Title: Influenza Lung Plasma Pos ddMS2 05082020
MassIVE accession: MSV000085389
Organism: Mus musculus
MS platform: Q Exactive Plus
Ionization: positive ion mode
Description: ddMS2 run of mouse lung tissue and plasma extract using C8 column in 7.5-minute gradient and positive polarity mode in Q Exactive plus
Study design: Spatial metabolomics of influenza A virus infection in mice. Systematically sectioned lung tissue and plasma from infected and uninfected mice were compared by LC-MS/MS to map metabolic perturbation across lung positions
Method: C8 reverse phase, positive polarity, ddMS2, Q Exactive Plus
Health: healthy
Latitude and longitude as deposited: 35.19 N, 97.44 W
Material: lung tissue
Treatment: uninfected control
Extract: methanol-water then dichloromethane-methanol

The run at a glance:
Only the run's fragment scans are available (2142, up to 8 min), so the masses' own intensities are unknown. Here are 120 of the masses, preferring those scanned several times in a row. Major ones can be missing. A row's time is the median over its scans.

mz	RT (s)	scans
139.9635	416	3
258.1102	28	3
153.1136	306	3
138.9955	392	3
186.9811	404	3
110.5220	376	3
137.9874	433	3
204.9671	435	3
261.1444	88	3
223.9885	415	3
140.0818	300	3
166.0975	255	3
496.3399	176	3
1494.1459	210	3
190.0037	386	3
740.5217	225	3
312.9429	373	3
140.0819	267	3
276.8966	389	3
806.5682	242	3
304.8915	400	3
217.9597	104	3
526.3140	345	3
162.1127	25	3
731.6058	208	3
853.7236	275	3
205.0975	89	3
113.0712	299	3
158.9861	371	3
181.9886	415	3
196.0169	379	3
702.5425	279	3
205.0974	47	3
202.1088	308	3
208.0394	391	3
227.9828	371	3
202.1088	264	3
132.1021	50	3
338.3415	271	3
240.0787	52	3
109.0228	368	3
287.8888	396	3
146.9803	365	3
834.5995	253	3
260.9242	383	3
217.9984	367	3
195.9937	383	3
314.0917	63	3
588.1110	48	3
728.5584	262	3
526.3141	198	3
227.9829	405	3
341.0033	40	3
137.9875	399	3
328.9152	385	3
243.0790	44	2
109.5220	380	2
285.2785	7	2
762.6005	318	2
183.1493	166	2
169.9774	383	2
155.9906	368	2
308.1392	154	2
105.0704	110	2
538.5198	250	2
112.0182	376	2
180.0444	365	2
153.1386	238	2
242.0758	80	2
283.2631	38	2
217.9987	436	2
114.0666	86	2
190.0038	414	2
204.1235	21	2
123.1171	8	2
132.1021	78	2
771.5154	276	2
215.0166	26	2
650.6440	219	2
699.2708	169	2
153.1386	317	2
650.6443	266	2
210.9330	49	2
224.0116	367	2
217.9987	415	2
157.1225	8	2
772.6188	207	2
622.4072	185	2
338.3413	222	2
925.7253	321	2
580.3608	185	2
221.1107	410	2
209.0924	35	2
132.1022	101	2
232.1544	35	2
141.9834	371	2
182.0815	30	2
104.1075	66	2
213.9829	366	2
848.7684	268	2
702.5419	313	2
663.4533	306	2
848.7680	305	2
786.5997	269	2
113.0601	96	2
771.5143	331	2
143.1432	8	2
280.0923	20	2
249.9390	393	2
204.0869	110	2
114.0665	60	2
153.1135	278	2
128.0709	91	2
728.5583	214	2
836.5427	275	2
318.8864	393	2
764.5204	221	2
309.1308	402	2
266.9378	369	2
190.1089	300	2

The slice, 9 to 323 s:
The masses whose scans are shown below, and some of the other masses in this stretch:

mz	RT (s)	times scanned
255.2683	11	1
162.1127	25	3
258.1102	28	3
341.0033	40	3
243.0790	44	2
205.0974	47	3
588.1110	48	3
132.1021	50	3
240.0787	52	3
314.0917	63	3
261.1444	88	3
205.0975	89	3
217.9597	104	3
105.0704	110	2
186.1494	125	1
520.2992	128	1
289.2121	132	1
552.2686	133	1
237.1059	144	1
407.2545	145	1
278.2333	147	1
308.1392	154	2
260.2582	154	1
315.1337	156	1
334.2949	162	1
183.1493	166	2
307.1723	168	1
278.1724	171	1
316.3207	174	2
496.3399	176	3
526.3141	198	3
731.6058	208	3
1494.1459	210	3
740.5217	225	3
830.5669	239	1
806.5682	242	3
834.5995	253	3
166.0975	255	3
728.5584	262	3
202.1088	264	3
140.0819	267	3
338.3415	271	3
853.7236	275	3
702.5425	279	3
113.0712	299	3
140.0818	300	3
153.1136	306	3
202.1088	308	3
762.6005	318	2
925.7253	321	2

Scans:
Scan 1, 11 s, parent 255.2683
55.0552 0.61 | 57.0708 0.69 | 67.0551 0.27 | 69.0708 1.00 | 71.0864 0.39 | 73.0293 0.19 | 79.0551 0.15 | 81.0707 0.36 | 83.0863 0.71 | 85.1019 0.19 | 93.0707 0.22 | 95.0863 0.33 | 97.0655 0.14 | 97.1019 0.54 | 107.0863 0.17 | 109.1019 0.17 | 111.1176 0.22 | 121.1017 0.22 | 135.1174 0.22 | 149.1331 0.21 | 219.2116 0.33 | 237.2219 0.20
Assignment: Ion formula C17H35O+; adduct and structure open. (p = 0.95).
Peak assignments:
  55.0552 C4H7+
  57.0708 C4H9+
  67.0551 C5H7+
  69.0708 C5H9+
  71.0864 C5H11+
  81.0707 C6H9+
  83.0863 C6H11+
  85.1019 C6H13+
  95.0863 C7H11+
  97.1019 C7H13+
  109.1019 C8H13+
  111.1176 C8H15+

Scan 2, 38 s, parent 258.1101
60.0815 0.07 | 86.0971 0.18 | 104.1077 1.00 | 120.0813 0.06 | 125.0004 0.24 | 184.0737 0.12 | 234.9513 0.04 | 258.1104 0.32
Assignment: Neutral formula C8H20NO6P ([M+H]+); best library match Glycero-3-phosphocholine, SMILES C[N+](C)(C)CCOP(=O)([O-])OCC(O)CO. Class: Lipids and lipid-like molecules > Glycerophospholipids.
Peak assignments:
  60.0815 C3H10N+
  86.0971 C5H12N+
  104.1077 C5H14NO+
  125.0004 C2H6O4P+
  184.0737 C5H15NO4P+ (C3H6O2 lost)
  258.1104 C8H21NO6P+ precursor

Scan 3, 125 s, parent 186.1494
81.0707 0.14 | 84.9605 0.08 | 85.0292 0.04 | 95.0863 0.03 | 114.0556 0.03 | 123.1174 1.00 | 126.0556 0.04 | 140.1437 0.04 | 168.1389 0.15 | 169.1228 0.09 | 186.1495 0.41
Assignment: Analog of Geranic acid (CC(C)=CCCC(C)=CC(=O)O); mass difference +17.0265, +H3N. (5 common, 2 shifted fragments) Ion formula C10H20NO2+. Treat the relationship as a lead only.
Peak assignments:
  81.0707 C6H9+
  95.0863 C7H11+ (C3H9NO2 lost)
  123.1174 C9H15+ (CH5NO2 lost)
  140.1437 C9H18N+ (CH2O2 lost)
  168.1389 C10H18NO+ (H2O lost)
  186.1495 C10H20NO2+ precursor

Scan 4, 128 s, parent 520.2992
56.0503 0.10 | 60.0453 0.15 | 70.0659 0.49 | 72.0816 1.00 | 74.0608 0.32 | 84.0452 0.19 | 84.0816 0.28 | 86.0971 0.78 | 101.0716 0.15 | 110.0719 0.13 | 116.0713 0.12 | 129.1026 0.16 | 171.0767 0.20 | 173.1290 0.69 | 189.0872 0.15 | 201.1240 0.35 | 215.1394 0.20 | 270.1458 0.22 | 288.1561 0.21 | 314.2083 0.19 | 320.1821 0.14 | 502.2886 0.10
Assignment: Likely formula C22H41N5O9 ([M+H]+, ion C22H42N5O9+). (p = 0.97).
Peak assignments:
  56.0503 C3H6N+
  60.0453 C2H6NO+
  70.0659 C4H8N+
  72.0816 C4H10N+
  74.0608 C3H8NO+
  84.0452 C4H6NO+
  84.0816 C5H10N+
  86.0971 C5H12N+
  101.0716 C4H9N2O+
  110.0719 C5H8N3+
  116.0713 C5H10NO2+
  129.1026 C6H13N2O+
  171.0767 C7H11N2O3+
  173.1290 C8H17N2O2+
  189.0872 C7H13N2O4+
  201.1240 C9H17N2O3+
  215.1394 C10H19N2O3+
  270.1458 C12H20N3O4+
  288.1561 C12H22N3O5+
  314.2083 C15H28N3O4+
  502.2886 C22H40N5O8+ (H2O lost)

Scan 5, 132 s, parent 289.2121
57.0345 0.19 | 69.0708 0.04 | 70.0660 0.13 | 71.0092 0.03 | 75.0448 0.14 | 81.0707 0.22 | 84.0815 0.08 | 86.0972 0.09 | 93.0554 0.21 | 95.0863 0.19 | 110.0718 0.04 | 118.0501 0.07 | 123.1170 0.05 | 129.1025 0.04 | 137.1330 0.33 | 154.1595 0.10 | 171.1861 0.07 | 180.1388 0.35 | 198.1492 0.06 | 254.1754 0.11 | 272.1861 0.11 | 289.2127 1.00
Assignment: Ion formula probably C14H29N2O4+. Another ion of the same compound would help confirm this. (p = 0.75).
Peak assignments:
  57.0345 C3H5O+
  69.0708 C5H9+
  70.0660 C4H8N+
  75.0448 C3H7O2+
  81.0707 C6H9+
  84.0815 C5H10N+
  86.0972 C5H12N+
  93.0554 C3H9O3+
  95.0863 C7H11+
  118.0501 C4H8NO3+
  123.1170 C9H15+
  129.1025 C6H13N2O+
  137.1330 C10H17+
  154.1595 C10H20N+
  171.1861 C10H23N2+
  180.1388 C11H18NO+
  198.1492 C11H20NO2+ (C3H9NO2 lost)
  289.2127 C14H29N2O4+ precursor

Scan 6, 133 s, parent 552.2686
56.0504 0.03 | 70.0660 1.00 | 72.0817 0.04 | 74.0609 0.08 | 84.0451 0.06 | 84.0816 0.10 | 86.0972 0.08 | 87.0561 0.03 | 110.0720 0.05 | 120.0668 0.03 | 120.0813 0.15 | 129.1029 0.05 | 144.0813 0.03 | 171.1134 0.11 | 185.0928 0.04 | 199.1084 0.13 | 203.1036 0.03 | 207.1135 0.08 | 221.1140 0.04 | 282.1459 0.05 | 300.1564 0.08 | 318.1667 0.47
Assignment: Likely formula C25H37N5O9 ([M+H]+, ion C25H38N5O9+). (p = 0.96). Likely class: Polypeptides.
Peak assignments:
  70.0660 C4H8N+
  74.0609 C3H8NO+
  84.0451 C4H6NO+
  84.0816 C5H10N+
  86.0972 C5H12N+
  110.0720 C5H8N3+
  120.0813 C8H10N+
  129.1029 C6H13N2O+
  171.1134 C8H15N2O2+
  199.1084 C9H15N2O3+
  207.1135 C11H15N2O2+
  221.1140 C8H17N2O5+
  282.1459 C13H20N3O4+
  300.1564 C13H22N3O5+
  318.1667 C13H24N3O6+
Ranked candidates for C25H37N5O9 [M+H]+:
  CC(O)C(NC(=O)C(NC(=O)C1CCCN1C(=O)C(Cc1ccccc1)NC(=O)C(N)CO)C(C)O)C(=O)O (in silico) 0.19
  something else 0.81

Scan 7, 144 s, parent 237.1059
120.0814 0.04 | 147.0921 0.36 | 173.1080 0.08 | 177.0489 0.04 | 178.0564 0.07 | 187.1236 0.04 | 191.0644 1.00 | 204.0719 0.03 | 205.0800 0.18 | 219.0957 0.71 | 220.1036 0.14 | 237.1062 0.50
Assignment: Ion formula probably C12H17N2OS+. Another ion of the same compound would help confirm this. (p = 0.73).
Peak assignments:
  147.0921 C9H11N2+ (C3H6OS lost)
  173.1080 C11H13N2+ (CH4OS lost)
  187.1236 C12H15N2+ (H2OS lost)
  191.0644 C10H11N2S+ (C2H6O lost)
  205.0800 C11H13N2S+ (CH4O lost)
  219.0957 C12H15N2S+ (H2O lost)
  220.1036 C12H16N2S+•
  237.1062 C12H17N2OS+ precursor

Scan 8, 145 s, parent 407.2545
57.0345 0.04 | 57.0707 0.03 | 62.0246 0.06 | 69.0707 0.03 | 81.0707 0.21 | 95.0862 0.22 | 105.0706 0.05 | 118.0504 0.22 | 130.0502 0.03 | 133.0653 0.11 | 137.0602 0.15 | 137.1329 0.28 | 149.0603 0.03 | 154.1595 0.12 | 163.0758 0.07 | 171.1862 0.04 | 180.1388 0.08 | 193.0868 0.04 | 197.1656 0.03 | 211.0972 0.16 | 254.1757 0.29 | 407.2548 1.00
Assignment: Formula only (level 4): ion C22H35N2O5+; adduct uncertain.
Peak assignments:
  57.0345 C3H5O+
  57.0707 C4H9+
  62.0246 CH4NO2+
  69.0707 C5H9+
  81.0707 C6H9+
  95.0862 C7H11+
  105.0706 C8H9+
  118.0504 C4H8NO3+
  130.0502 C5H8NO3+
  133.0653 C9H9O+
  137.0602 C8H9O2+
  137.1329 C10H17+
  149.0603 C9H9O2+
  154.1595 C10H20N+
  163.0758 C10H11O2+
  171.1862 C10H23N2+
  180.1388 C11H18NO+
  193.0868 C11H13O3+
  197.1656 C11H21N2O+
  211.0972 C11H15O4+
  254.1757 C14H24NO3+
  407.2548 C22H35N2O5+ precursor

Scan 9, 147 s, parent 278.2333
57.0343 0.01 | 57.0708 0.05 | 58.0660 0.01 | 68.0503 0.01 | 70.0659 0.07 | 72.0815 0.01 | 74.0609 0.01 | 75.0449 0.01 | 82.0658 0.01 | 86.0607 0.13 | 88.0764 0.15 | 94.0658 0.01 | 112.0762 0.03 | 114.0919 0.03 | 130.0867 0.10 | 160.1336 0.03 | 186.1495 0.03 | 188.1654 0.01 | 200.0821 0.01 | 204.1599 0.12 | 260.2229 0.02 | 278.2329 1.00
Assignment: Likely formula C14H31NO4 ([M+H]+, ion C14H32NO4+). (p = 0.98).
Peak assignments:
  57.0343 C3H5O+
  57.0708 C4H9+
  58.0660 C3H8N+
  68.0503 C4H6N+
  70.0659 C4H8N+
  72.0815 C4H10N+
  74.0609 C3H8NO+
  75.0449 C3H7O2+
  82.0658 C5H8N+
  86.0607 C4H8NO+
  88.0764 C4H10NO+
  94.0658 C6H8N+
  112.0762 C6H10NO+
  114.0919 C6H12NO+
  130.0867 C6H12NO2+
  160.1336 C8H18NO2+
  188.1654 C10H22NO2+ (C4H10O2 lost)
  204.1599 C10H22NO3+ (C4H10O lost)
  260.2229 C14H30NO3+ (H2O lost)
  278.2329 C14H32NO4+ precursor
Ranked candidates for C14H31NO4 [M+H]+:
  1-butoxy-3-[(3-butoxy-2-hydroxypropyl)amino]propan-2-ol, CCCCOCC(O)CNCC(O)COCCCC 0.44
  something else 0.56

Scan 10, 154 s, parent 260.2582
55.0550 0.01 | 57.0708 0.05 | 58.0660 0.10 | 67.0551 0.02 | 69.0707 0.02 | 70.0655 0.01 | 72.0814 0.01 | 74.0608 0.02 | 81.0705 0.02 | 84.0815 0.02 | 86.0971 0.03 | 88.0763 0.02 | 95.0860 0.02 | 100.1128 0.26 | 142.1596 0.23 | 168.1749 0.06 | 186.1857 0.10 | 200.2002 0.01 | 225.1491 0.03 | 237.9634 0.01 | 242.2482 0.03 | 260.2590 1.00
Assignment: Likely formula C15H33NO2 ([M+H]+, ion C15H34NO2+). (p = 0.96).
Peak assignments:
  55.0550 C4H7+
  57.0708 C4H9+
  58.0660 C3H8N+
  67.0551 C5H7+
  69.0707 C5H9+
  70.0655 C4H8N+
  72.0814 C4H10N+
  74.0608 C3H8NO+
  81.0705 C6H9+
  84.0815 C5H10N+
  86.0971 C5H12N+
  88.0763 C4H10NO+
  95.0860 C7H11+
  100.1128 C6H14N+
  142.1596 C9H20N+
  186.1857 C11H24NO+ (C4H10O lost)
  260.2590 C15H34NO2+ precursor
Ranked candidates for C15H33NO2 [M+H]+:
  1-butoxy-3-(dibutylamino)propan-2-ol, CCCCOCC(O)CN(CCCC)CCCC 0.45
  something else 0.55

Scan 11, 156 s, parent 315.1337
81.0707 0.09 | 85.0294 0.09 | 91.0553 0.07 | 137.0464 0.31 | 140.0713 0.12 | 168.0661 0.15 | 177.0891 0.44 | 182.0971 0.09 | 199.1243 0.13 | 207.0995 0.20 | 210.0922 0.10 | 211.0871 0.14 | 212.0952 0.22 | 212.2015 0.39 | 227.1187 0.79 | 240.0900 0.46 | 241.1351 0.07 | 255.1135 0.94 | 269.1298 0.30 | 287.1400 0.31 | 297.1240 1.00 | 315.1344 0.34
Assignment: Likely formula C17H18N2O4 ([M+H]+, ion C17H19N2O4+). (p = 0.82).
Peak assignments:
  81.0707 C6H9+
  85.0294 C4H5O2+
  91.0553 C7H7+
  140.0713 C7H10NO2+
  168.0661 C8H10NO3+
  177.0891 C6H13N2O4+
  182.0971 C13H12N+
  199.1243 C13H15N2+
  210.0922 C14H12NO+
  211.0871 C13H11N2O+
  212.0952 C13H12N2O+•
  227.1187 C14H15N2O+ (C3H4O3 lost)
  240.0900 C14H12N2O2+•
  241.1351 C15H17N2O+ (C2H2O3 lost)
  255.1135 C15H15N2O2+ (C2H4O2 lost)
  269.1298 C16H17N2O2+ (CH2O2 lost)
  287.1400 C16H19N2O3+ (CO lost)
  297.1240 C17H17N2O3+ (H2O lost)
  315.1344 C17H19N2O4+ precursor
Ranked candidates for C17H18N2O4 [M+H]+:
  C=CC1=C(C)C(=O)NC1=Cc1[nH]c(C=O)c(CCC(=O)O)c1C 0.20
  C=CC1=C(C)C(=Cc2[nH]c(C=O)c(CCC(=O)O)c2C)NC1=O 0.07
  something else 0.73

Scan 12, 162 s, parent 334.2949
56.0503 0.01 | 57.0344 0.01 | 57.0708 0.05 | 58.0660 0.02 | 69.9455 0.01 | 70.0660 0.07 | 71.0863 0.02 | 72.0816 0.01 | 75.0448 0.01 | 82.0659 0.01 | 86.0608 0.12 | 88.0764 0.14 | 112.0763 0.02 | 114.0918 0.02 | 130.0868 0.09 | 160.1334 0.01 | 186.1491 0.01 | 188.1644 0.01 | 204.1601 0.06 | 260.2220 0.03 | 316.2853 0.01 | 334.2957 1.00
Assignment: Ion formula C18H40NO4+; adduct and structure open. (p = 1.00).
Peak assignments:
  56.0503 C3H6N+
  57.0344 C3H5O+
  57.0708 C4H9+
  58.0660 C3H8N+
  70.0660 C4H8N+
  71.0863 C5H11+
  72.0816 C4H10N+
  75.0448 C3H7O2+
  82.0659 C5H8N+
  86.0608 C4H8NO+
  88.0764 C4H10NO+
  112.0763 C6H10NO+
  114.0918 C6H12NO+
  130.0868 C6H12NO2+
  160.1334 C8H18NO2+
  204.1601 C10H22NO3+
  316.2853 C18H38NO3+ (H2O lost)
  334.2957 C18H40NO4+ precursor

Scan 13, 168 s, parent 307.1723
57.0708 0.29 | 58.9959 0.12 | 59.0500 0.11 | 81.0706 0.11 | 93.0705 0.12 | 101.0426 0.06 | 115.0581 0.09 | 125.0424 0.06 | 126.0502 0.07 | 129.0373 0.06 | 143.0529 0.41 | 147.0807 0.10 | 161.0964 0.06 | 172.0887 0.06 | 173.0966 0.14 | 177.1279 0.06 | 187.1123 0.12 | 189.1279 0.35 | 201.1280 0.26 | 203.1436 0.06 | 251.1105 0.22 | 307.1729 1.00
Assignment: Level 4: C18H27O2S+.
Peak assignments:
  57.0708 C4H9+
  58.9959 C2H3S+
  59.0500 C3H7O+
  81.0706 C6H9+
  93.0705 C7H9+
  101.0426 C5H9S+
  115.0581 C6H11S+
  125.0424 C7H9S+
  129.0373 C6H9OS+
  143.0529 C7H11OS+
  147.0807 C10H11O+
  161.0964 C11H13O+
  172.0887 C12H12O+•
  173.0966 C12H13O+
  177.1279 C12H17O+
  187.1123 C13H15O+
  189.1279 C13H17O+
  201.1280 C14H17O+
  203.1436 C14H19O+
  251.1105 C14H19O2S+ (C4H8 lost)
  307.1729 C18H27O2S+ precursor

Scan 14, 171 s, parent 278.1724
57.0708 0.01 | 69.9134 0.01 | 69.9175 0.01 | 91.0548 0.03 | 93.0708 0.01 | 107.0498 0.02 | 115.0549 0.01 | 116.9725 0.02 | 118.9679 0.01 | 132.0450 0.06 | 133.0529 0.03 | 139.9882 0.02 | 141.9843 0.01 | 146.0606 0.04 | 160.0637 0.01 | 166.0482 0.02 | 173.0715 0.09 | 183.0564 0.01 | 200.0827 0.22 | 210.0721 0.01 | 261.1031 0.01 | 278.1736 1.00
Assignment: Ion formula C14H25NNaO3+; adduct and structure open. Another ion of the same compound would help confirm this. (p = 0.92).
Peak assignments:
  91.0548 C7H7+
  107.0498 C7H7O+
  115.0549 C9H7+
  166.0482 C6H9NNaO3+
  278.1736 C14H25NNaO3+ precursor

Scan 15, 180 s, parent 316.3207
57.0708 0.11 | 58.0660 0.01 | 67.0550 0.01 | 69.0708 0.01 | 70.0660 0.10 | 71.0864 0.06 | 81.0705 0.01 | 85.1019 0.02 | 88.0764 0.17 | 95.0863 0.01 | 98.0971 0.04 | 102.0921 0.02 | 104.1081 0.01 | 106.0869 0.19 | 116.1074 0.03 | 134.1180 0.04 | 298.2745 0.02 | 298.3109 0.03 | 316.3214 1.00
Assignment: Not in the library, but it fragments like 2,2'-(Tetradecylimino)diethanol (CCCCCCCCCCCCCCN(CCO)CCO) offset by +14.0157 = +CH2. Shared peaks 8, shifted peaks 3. Ion C19H42NO2+, neutral C19H41NO2. Most simply one more CH2 (methylated form or homolog), position undetermined. The formula is firmer than the structure.
Peak assignments:
  57.0708 C4H9+
  58.0660 C3H8N+
  69.0708 C5H9+
  70.0660 C4H8N+
  71.0864 C5H11+
  85.1019 C6H13+
  88.0764 C4H10NO+
  102.0921 C5H12NO+
  106.0869 C4H12NO2+
  116.1074 C6H14NO+
  316.3214 C19H42NO2+ precursor

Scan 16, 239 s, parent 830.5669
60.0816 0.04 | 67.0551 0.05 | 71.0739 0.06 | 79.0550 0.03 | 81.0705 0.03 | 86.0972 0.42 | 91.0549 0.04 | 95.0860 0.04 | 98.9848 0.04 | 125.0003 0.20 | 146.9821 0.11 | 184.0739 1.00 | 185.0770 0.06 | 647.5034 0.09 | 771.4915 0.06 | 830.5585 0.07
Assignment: Ion formula C46H82NNaO8P+; adduct and structure open. (p = 0.92). Likely class: Glycerophospholipids.
Peak assignments:
  60.0816 C3H10N+
  67.0551 C5H7+
  86.0972 C5H12N+
  146.9821 C2H5NaO4P+

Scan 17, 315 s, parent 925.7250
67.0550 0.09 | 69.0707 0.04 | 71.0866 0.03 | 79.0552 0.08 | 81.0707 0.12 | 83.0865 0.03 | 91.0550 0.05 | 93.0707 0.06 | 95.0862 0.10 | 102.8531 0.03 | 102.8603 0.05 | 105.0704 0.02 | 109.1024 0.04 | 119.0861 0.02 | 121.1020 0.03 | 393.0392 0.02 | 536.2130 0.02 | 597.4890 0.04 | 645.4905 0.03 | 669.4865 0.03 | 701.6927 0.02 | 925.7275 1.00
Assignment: Ion formula probably C59H98NaO6+.
Peak assignments:
  67.0550 C5H7+
  69.0707 C5H9+
  71.0866 C5H11+
  79.0552 C6H7+
  81.0707 C6H9+
  83.0865 C6H11+
  91.0550 C7H7+
  93.0707 C7H9+
  95.0862 C7H11+
  105.0704 C8H9+
  109.1024 C8H13+
  119.0861 C9H11+
  121.1020 C9H13+
  669.4865 C43H66NaO4+
  925.7275 C59H98NaO6+ precursor

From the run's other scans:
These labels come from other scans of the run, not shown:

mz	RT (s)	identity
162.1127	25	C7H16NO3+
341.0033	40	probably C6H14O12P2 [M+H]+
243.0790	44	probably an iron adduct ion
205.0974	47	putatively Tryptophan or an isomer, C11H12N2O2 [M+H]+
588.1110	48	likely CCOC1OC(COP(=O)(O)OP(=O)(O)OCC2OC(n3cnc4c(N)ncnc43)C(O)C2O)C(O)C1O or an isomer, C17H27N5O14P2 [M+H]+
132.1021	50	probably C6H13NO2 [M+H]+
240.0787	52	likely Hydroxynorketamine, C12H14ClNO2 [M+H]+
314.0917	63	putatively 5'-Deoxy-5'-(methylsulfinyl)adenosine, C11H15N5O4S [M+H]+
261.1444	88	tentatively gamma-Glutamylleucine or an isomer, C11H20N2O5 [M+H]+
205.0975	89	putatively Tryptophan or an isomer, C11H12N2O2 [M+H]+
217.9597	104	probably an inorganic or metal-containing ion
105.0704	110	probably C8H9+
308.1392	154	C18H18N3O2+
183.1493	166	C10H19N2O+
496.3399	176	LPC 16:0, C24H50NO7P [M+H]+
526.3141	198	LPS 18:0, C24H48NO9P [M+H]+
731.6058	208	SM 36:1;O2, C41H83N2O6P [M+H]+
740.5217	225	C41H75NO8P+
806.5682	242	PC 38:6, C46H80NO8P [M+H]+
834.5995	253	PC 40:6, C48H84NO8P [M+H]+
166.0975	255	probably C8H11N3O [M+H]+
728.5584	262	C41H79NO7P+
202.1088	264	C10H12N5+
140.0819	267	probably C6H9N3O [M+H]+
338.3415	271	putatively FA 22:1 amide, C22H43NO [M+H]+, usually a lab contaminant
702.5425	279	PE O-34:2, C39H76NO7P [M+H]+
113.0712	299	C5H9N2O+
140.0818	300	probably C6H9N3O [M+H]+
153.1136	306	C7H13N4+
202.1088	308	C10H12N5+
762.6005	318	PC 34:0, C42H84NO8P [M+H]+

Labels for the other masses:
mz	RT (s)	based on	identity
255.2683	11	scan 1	C17H35O+
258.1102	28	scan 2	putatively Glycero-3-phosphocholine, C8H20NO6P [M+H]+
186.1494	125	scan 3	C10H20NO2+
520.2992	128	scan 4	probably C22H41N5O9 [M+H]+
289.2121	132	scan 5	tentatively C14H29N2O4+
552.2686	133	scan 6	probably C25H37N5O9 [M+H]+
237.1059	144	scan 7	tentatively C12H17N2OS+
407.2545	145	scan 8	C22H35N2O5+
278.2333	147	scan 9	probably C14H31NO4 [M+H]+
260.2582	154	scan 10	probably C15H33NO2 [M+H]+
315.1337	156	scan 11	probably C17H18N2O4 [M+H]+
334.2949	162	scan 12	C18H40NO4+
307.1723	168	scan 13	C18H27O2S+
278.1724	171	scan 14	probably C14H25NNaO3+
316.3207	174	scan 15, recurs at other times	C19H42NO2+ (perhaps background, or a peak's tail)
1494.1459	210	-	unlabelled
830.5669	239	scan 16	C46H82NNaO8P+
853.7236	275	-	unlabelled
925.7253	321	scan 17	tentatively C59H98NaO6+